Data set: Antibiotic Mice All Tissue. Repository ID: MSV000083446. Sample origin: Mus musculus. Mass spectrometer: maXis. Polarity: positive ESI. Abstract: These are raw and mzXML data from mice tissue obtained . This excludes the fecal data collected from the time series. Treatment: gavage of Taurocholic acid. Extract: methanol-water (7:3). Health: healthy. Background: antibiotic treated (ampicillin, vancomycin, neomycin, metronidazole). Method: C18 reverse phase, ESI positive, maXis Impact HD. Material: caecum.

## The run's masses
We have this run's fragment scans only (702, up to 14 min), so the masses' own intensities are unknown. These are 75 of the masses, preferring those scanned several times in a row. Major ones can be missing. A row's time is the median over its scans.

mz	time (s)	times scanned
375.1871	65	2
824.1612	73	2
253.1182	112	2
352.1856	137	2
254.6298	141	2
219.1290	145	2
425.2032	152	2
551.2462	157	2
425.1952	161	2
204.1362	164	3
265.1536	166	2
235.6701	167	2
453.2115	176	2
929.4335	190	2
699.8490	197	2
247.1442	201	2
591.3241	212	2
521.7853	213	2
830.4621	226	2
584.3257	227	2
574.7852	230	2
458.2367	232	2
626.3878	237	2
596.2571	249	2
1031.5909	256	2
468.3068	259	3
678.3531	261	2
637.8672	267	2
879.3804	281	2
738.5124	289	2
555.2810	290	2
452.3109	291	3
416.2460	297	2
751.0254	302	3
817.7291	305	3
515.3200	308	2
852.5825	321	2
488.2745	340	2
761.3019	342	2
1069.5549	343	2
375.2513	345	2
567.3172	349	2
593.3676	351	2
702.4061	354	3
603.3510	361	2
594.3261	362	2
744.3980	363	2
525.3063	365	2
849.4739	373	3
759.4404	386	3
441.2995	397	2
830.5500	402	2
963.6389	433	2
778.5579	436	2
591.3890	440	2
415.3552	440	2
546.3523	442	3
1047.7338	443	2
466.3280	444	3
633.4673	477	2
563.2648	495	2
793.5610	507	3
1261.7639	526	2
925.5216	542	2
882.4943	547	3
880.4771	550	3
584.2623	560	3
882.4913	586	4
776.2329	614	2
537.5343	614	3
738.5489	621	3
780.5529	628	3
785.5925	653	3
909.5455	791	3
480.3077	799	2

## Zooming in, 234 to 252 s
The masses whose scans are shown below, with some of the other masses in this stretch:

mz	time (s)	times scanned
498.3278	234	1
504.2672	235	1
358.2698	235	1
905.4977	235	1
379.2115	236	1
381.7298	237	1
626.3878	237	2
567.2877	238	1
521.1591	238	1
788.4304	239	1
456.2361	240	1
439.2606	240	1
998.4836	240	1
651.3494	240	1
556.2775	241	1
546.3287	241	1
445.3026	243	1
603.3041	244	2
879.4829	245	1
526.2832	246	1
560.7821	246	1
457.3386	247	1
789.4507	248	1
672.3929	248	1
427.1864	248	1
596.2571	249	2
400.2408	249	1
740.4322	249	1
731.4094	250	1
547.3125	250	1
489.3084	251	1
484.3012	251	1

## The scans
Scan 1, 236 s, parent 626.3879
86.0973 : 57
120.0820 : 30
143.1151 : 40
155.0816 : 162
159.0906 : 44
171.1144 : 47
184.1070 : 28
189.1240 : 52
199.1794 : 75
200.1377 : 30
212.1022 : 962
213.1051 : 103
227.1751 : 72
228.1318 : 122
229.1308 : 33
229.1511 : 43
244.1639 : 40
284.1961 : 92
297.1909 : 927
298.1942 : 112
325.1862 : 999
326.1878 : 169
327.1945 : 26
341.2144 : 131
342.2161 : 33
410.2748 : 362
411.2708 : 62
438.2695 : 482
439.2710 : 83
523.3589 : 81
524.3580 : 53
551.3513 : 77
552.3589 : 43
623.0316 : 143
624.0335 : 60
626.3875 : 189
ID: [M+H]+ of C29H51N7O8; a weak lead is CCC(C)C(NC(=O)CNC(=O)C(CC(C)C)NC(=O)C1CCCN1)C(=O)NC(C(=O)NCC(=O)NCC(=O)O)C(C)CC or something close to it. Estimated probability 0.51. Class: Polypeptides.
Peak assignments:
- m/z 86.0973 C5H12N+
- m/z 155.0816 C7H11N2O2+
- m/z 159.0906 C10H11N2+
- m/z 189.1240 C8H17N2O3+
- m/z 199.1794 C11H23N2O+
- m/z 212.1022 C9H14N3O3+
- m/z 227.1751 C12H23N2O2+
- m/z 228.1318 C8H16N6O2+•
- m/z 244.1639 C11H22N3O3+
- m/z 284.1961 C14H26N3O3+
- m/z 523.3589 C26H47N6O5+ (C3H5NO3 lost)
- m/z 524.3580 C25H46N7O5+ (C4H6O3 lost)
- m/z 551.3513 C27H47N6O6+ (C2H5NO2 lost)
- m/z 626.3875 precursor

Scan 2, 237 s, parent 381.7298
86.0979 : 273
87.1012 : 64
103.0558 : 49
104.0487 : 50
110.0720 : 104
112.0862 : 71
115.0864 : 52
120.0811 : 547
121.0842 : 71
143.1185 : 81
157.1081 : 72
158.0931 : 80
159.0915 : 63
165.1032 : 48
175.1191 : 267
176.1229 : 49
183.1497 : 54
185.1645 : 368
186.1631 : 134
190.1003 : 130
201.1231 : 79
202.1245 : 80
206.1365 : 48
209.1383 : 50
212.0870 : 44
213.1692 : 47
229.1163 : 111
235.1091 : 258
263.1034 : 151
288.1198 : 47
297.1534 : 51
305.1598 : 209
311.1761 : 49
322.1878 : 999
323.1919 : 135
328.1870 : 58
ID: Small ions: 143.1185 C7H15N2O+, 115.0864 C5H11N2O+.

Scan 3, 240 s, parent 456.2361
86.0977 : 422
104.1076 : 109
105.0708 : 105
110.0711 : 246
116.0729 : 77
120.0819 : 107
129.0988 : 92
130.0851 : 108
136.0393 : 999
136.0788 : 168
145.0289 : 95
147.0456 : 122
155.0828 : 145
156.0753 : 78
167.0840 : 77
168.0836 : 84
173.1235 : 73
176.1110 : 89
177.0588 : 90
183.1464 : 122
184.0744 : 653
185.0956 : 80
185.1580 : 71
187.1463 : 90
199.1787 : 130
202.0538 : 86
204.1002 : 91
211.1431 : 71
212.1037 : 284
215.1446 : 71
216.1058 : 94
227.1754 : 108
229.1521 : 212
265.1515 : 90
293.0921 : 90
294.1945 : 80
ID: Ion C19H39NO9P+, likely [M+H]+ of C19H38NO9P; structure open. Estimated probability 0.71. Class: Glycerophospholipids. A better scan would help confirm this.
Peak assignments:
- m/z 104.1076 C5H14NO+
- m/z 105.0708 C8H9+
- m/z 130.0851 C6H12NO2+
- m/z 136.0393 C7H6NO2+
- m/z 145.0289 C9H5O2+
- m/z 155.0828 C5H16O3P+
- m/z 185.0956 C13H13O+
- m/z 187.1463 C14H19+
- m/z 204.1002 C12H14NO2+
- m/z 212.1037 C7H19NO4P+

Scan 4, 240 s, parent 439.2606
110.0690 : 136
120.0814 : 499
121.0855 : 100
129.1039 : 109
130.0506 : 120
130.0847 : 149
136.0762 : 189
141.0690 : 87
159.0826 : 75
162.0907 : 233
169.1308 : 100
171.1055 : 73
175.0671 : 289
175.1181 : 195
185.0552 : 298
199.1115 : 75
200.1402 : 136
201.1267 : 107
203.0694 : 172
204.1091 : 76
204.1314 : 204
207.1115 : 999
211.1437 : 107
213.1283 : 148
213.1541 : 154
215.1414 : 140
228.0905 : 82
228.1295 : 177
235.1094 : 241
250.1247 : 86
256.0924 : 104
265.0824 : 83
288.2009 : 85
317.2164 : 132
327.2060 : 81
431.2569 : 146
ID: Small ions: 136.0762 C8H10NO+. Possible markers: 136.0762 (tyrosine immonium).

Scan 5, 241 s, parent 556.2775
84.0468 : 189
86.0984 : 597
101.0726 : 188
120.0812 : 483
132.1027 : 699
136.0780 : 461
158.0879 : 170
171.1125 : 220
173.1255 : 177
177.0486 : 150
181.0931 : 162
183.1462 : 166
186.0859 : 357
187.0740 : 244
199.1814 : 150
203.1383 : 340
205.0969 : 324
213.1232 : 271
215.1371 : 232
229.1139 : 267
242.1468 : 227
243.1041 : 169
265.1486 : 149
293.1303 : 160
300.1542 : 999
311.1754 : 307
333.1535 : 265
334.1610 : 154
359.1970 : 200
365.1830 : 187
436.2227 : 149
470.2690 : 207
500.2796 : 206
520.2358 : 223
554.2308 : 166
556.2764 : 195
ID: Small ions: 132.1027 C6H14NO2+.

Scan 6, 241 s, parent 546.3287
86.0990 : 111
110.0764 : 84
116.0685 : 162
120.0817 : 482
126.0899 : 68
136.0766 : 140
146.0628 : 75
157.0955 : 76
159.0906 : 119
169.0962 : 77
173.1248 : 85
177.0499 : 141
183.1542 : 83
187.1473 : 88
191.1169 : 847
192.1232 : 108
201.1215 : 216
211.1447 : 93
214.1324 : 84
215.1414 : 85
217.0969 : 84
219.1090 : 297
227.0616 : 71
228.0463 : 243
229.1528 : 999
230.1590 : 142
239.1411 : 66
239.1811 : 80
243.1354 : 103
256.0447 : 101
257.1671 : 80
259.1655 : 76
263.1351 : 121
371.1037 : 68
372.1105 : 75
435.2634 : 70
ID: Ion formula probably C28H44N5O6+. Estimated probability 0.57.
Possible structures for C28H43N5O6 [M+H]+ (probability):
- 0.07 CC(C)CC(NC(=O)C(NC(=O)C(C)NC(=O)C(N)Cc1ccccc1)C(C)C)C(=O)N1CCCC1C(=O)O (in silico)
- 0.03 CC(C)OCC(=O)N1CCCNC(=O)C(Cc2ccccc2)NC(=O)CN(C)C(=O)C(C(C)C)NC(=O)C1C
- 0.90 something else
Peak assignments:
- m/z 136.0766 C8H10NO+
- m/z 159.0906 C10H11N2+
- m/z 169.0962 C8H13N2O2+
- m/z 177.0499 C5H9N2O5+
- m/z 187.1473 C14H19+
- m/z 191.1169 C11H15N2O+
- m/z 211.1447 C11H19N2O2+
- m/z 214.1324 C13H16N3+
- m/z 217.0969 C12H13N2O2+
- m/z 219.1090 C7H15N4O4+
- m/z 243.1354 C14H17N3O+•
- m/z 256.0447 C11H6N5O3+
- m/z 259.1655 C12H23N2O4+
- m/z 263.1351 C9H19N4O5+
- m/z 435.2634 C27H35N2O3+

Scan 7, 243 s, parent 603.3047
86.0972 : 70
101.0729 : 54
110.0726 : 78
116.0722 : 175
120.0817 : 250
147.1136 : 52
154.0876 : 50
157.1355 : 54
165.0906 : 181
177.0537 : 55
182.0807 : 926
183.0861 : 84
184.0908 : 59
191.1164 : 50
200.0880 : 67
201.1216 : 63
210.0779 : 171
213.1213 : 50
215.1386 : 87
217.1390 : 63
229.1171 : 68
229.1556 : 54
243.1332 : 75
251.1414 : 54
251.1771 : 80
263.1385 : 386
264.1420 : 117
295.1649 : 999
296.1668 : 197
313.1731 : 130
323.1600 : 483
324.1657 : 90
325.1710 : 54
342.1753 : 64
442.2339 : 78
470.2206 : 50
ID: Ion C30H43N4O9+, likely [M+H]+ of C30H42N4O9; structure open. Estimated probability 0.87. Class: Carboxylic acids and derivatives.
Peak assignments:
- m/z 86.0972 C5H12N+
- m/z 147.1136 C6H15N2O2+
- m/z 165.0906 C10H13O2+
- m/z 177.0537 C10H9O3+
- m/z 182.0807 C9H12NO3+
- m/z 191.1164 C11H15N2O+
- m/z 200.0880 C4H14N3O6+
- m/z 201.1216 C9H17N2O3+
- m/z 210.0779 C13H10N2O+•
- m/z 213.1213 C10H17N2O3+
- m/z 215.1386 C10H19N2O3+
- m/z 229.1171 C10H17N2O4+
- m/z 229.1556 C11H21N2O3+
- m/z 243.1332 C11H19N2O4+
- m/z 251.1414 C18H19O+
- m/z 251.1771 C19H23+
- m/z 263.1385 C14H19N2O3+
- m/z 295.1649 C15H23N2O4+
- m/z 323.1600 C16H23N2O5+
- m/z 342.1753 C13H28NO9+

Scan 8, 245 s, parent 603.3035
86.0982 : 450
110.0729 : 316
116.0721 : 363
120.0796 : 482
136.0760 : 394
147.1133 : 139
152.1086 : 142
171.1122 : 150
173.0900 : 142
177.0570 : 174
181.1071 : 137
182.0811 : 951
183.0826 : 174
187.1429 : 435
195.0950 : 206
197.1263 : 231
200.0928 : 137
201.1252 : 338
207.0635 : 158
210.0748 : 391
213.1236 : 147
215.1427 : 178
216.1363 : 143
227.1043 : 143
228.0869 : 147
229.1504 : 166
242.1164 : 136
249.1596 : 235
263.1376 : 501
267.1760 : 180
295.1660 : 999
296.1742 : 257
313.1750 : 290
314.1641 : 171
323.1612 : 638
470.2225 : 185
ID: Ion C30H43N4O9+, likely [M+H]+ of C30H42N4O9; structure open. Estimated probability 0.85. Class: Carboxylic acids and derivatives. A better scan would help confirm this.
Peak assignments:
- m/z 136.0760 C8H10NO+
- m/z 147.1133 C6H15N2O2+
- m/z 171.1122 C8H15N2O2+
- m/z 177.0570 C13H7N+•
- m/z 182.0811 C9H12NO3+
- m/z 187.1429 C9H19N2O2+
- m/z 200.0928 C9H14NO4+
- m/z 201.1252 C12H15N3+•
- m/z 210.0748 C10H12NO4+
- m/z 213.1236 C10H17N2O3+
- m/z 215.1427 C15H19O+
- m/z 227.1043 C13H13N3O+•
- m/z 228.0869 C10H14NO5+
- m/z 242.1164 C15H16NO2+
- m/z 249.1596 C14H21N2O2+
- m/z 263.1376 C14H19N2O3+
- m/z 295.1660 C15H23N2O4+
- m/z 296.1742 C18H22N3O+
- m/z 313.1750 C15H25N2O5+
- m/z 314.1641 C21H20N3+

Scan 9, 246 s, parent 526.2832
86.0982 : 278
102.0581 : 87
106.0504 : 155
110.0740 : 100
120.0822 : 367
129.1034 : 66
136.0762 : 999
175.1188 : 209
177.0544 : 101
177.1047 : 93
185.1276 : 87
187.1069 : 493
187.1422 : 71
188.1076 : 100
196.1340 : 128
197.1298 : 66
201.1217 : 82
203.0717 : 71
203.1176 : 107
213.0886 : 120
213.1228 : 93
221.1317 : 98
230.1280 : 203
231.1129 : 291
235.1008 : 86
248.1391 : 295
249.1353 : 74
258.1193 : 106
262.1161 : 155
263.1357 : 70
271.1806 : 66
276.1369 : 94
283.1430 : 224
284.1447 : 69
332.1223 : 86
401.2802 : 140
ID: Small ions: 136.0762 C8H10NO+, 106.0504 C3H8NO3+. Possible markers: 136.0762 (tyrosine immonium).

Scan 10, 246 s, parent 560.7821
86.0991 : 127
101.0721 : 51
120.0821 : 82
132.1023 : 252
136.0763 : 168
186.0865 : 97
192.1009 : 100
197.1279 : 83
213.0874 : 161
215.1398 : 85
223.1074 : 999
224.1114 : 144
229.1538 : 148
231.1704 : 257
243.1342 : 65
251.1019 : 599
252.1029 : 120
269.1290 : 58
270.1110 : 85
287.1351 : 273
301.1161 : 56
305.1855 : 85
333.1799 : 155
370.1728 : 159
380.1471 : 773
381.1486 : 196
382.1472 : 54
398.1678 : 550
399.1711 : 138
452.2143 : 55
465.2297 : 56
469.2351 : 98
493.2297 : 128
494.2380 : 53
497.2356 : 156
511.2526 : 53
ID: Small ions: 136.0763 C8H10NO+, 132.1023 C6H14NO2+. Possible markers: 136.0763 (tyrosine immonium).

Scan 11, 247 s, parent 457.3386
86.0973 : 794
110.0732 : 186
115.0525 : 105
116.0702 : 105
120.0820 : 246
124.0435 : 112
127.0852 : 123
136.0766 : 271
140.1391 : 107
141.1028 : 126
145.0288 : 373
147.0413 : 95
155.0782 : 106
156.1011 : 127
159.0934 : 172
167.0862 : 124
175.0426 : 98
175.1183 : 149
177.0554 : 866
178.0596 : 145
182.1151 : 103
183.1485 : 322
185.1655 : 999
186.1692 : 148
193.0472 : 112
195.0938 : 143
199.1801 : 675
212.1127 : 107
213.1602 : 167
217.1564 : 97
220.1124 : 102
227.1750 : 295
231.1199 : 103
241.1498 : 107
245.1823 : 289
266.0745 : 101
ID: Small ions: 141.1028 C7H13N2O+, 136.0766 C8H10NO+, 116.0702 C5H10NO2+, 86.0973 C5H12N+. Possible markers: 136.0766 (tyrosine immonium), 86.0973 (leucine or isoleucine immonium).

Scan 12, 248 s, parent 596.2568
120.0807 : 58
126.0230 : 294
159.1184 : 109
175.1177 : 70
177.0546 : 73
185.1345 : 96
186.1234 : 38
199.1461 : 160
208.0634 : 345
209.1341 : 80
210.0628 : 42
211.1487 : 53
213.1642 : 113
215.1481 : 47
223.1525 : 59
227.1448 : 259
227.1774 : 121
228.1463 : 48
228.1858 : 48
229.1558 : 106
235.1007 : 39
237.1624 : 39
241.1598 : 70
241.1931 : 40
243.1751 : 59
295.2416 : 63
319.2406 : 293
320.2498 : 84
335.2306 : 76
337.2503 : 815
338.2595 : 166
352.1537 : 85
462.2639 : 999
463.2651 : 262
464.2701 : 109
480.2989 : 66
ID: [M+H]+ of C26H45NO10S2; a weak lead is 3-Sulfocholyltaurine, CC(CCC(=O)NCCS(=O)(=O)O)C1CCC2C3C(O)CC4CC(OS(=O)(=O)O)CCC4(C)C3CC(O)C12C or something close to it. Estimated probability 0.52. Class: Steroids and steroid derivatives.
Possible structures for C26H45NO10S2 [M+H]+ (probability):
- 0.40 3-Sulfocholyltaurine, CC(CCC(=O)NCCS(=O)(=O)O)C1CCC2C3C(O)CC4CC(OS(=O)(=O)O)CCC4(C)C3CC(O)C12C
- 0.13 CC(CCC(=O)NCCS(=O)(=O)O)C1CCC2C3C(OS(=O)(=O)O)CC4CC(O)CCC4(C)C3CC(O)C12C
- 0.06 CC(CCC(=O)NCCS(=O)(=O)O)C1CCC2C3C(OS(=O)(=O)O)C(O)C4CC(O)CCC4(C)C3CCC12C
- 0.41 something else
Peak assignments:
- m/z 177.0546 C10H9O3+
- m/z 185.1345 C11H21S+
- m/z 199.1461 C15H19+
- m/z 208.0634 C7H14NO4S+
- m/z 209.1341 C13H21S+
- m/z 210.0628 C7H16NO2S2+
- m/z 211.1487 C16H19+
- m/z 213.1642 C16H21+
- m/z 227.1448 C13H23OS+
- m/z 227.1774 C17H23+
- m/z 243.1751 C17H23O+
- m/z 295.2416 C22H31+
- m/z 319.2406 C24H31+
- m/z 337.2503 C24H33O+
- m/z 338.2595 C24H34O+•
- m/z 480.2989 C23H46NO7S+ (C3O3S lost)

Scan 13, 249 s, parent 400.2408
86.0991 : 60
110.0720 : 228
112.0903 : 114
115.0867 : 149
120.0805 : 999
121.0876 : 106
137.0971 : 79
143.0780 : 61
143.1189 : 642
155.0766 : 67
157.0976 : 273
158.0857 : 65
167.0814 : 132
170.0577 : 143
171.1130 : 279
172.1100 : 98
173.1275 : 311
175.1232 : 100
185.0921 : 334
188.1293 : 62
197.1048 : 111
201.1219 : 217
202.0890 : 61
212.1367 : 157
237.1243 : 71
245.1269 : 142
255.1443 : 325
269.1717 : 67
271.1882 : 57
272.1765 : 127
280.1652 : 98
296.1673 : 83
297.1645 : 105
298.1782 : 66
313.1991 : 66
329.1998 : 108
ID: Small ions: 115.0867 C5H11N2O+.

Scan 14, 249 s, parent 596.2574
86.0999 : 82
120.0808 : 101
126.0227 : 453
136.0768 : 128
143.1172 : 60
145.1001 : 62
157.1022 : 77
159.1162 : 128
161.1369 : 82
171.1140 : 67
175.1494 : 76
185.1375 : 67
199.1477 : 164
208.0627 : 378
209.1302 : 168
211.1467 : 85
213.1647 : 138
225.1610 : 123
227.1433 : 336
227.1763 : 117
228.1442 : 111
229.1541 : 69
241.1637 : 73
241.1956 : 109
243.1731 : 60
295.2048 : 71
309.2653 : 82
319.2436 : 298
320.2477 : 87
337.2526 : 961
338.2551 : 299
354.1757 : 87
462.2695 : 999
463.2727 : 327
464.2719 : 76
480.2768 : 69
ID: [M+H]+ of C26H45NO10S2; a weak lead is 3-Sulfocholyltaurine, CC(CCC(=O)NCCS(=O)(=O)O)C1CCC2C3C(O)CC4CC(OS(=O)(=O)O)CCC4(C)C3CC(O)C12C or something close to it. Estimated probability 0.52. Class: Steroids and steroid derivatives.
Possible structures for C26H45NO10S2 [M+H]+ (probability):
- 0.40 3-Sulfocholyltaurine, CC(CCC(=O)NCCS(=O)(=O)O)C1CCC2C3C(O)CC4CC(OS(=O)(=O)O)CCC4(C)C3CC(O)C12C
- 0.13 CC(CCC(=O)NCCS(=O)(=O)O)C1CCC2C3C(OS(=O)(=O)O)CC4CC(O)CCC4(C)C3CC(O)C12C
- 0.06 CC(CCC(=O)NCCS(=O)(=O)O)C1CCC2C3C(OS(=O)(=O)O)C(O)C4CC(O)CCC4(C)C3CCC12C
- 0.41 something else
Peak assignments:
- m/z 126.0227 C2H8NO3S+
- m/z 145.1001 C11H13+
- m/z 159.1162 C12H15+
- m/z 199.1477 C15H19+
- m/z 208.0627 C7H14NO4S+
- m/z 211.1467 C16H19+
- m/z 213.1647 C16H21+
- m/z 227.1433 C16H19O+
- m/z 241.1956 C18H25+
- m/z 243.1731 C17H23O+
- m/z 295.2048 C21H27O+

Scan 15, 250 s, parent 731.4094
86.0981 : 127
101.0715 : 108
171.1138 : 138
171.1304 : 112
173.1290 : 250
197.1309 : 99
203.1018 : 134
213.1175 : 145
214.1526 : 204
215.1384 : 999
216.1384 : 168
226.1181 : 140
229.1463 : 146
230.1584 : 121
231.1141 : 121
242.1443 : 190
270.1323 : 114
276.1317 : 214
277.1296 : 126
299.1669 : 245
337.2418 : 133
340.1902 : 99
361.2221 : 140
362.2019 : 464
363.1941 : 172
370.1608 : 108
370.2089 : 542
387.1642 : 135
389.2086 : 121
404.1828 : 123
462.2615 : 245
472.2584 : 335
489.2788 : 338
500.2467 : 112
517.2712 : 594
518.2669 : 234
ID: Ion C35H55N8O9+, likely [M+H]+ of C35H54N8O9; structure open. A better scan would help confirm this. Estimated probability 0.74.
Peak assignments:
- m/z 101.0715 C4H9N2O+
- m/z 173.1290 C8H17N2O2+
- m/z 197.1309 C15H17+
- m/z 203.1018 C8H15N2O4+
- m/z 215.1384 C10H19N2O3+
- m/z 216.1384 C14H18NO+
- m/z 226.1181 C10H16N3O3+
- m/z 229.1463 C15H19NO+•
- m/z 242.1443 C6H20N5O5+
- m/z 299.1669 C8H23N6O6+
- m/z 340.1902 C21H26NO3+
- m/z 362.2019 C14H28N5O6+
- m/z 517.2712 C20H37N8O8+

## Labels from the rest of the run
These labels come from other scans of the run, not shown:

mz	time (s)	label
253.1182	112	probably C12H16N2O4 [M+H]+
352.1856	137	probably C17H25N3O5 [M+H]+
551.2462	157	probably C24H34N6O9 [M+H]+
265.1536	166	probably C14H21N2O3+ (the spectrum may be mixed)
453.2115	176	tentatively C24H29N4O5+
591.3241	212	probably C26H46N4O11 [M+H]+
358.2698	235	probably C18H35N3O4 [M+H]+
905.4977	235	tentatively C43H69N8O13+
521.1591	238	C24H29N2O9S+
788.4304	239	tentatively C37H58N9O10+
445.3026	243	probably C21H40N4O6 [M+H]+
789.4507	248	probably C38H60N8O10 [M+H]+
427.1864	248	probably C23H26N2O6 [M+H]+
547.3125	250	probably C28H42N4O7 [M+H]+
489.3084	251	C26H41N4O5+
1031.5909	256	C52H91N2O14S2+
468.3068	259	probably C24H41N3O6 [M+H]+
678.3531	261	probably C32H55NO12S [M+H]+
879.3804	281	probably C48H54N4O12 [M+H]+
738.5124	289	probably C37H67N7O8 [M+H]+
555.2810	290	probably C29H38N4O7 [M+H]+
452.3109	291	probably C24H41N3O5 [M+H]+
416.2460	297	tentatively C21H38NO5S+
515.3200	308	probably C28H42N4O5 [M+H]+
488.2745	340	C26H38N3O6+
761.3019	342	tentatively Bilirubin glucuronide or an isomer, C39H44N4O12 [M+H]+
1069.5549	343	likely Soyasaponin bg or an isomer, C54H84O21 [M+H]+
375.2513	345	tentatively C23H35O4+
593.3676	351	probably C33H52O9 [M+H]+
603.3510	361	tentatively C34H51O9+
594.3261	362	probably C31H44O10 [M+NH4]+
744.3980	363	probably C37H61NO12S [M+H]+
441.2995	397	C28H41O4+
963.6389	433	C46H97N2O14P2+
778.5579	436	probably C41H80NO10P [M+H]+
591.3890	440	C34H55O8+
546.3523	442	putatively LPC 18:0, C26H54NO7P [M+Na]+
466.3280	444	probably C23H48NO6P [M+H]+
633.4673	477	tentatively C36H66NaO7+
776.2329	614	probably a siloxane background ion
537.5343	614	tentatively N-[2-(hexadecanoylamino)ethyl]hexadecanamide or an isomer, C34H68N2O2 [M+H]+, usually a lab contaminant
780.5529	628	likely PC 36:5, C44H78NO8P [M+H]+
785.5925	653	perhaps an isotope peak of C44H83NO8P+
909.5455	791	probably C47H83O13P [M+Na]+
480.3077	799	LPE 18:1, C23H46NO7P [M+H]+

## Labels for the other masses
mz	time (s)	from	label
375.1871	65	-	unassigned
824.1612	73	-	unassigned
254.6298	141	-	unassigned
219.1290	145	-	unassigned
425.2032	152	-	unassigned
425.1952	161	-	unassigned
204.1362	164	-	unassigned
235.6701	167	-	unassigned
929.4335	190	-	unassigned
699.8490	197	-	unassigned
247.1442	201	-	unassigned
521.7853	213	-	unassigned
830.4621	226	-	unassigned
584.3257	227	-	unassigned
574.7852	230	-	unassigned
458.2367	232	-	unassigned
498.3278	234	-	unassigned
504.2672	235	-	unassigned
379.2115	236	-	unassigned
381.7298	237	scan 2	unassigned
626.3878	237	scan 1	tentatively CCC(C)C(NC(=O)CNC(=O)C(CC(C)C)NC(=O)C1CCCN1)C(=O)NC(C(=O)NCC(=O)NCC(=O)O)C(C)CC or an isomer, C29H51N7O8 [M+H]+
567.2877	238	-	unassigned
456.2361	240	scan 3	probably C19H38NO9P [M+H]+
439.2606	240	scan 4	unassigned
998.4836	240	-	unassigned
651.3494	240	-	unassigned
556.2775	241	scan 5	unassigned
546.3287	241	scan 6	tentatively C28H44N5O6+
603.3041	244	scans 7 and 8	probably C30H42N4O9 [M+H]+
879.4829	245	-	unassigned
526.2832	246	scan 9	unassigned
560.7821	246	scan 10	unassigned
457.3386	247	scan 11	unassigned
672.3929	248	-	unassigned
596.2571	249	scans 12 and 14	tentatively 3-Sulfocholyltaurine or an isomer, C26H45NO10S2 [M+H]+
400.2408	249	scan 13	unassigned
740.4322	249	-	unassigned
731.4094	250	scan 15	probably C35H54N8O9 [M+H]+
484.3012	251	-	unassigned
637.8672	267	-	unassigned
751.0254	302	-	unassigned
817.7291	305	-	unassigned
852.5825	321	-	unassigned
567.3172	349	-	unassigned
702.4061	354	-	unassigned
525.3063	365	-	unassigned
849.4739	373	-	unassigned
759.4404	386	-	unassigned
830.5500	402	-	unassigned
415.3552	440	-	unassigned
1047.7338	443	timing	probably [2M+H]+ of the molecule that gives 546.3523 (putatively LPC 18:0)
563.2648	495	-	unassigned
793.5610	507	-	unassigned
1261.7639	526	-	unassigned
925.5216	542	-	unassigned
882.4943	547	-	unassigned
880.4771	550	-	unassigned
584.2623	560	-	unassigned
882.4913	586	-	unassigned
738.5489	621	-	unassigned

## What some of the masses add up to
- At 442 s, 2 masses probably come from one molecule, putatively LPC 18:0 (C26H54NO7P): 546.3523 [M+Na]+ and 1047.7338 [2M+H]+.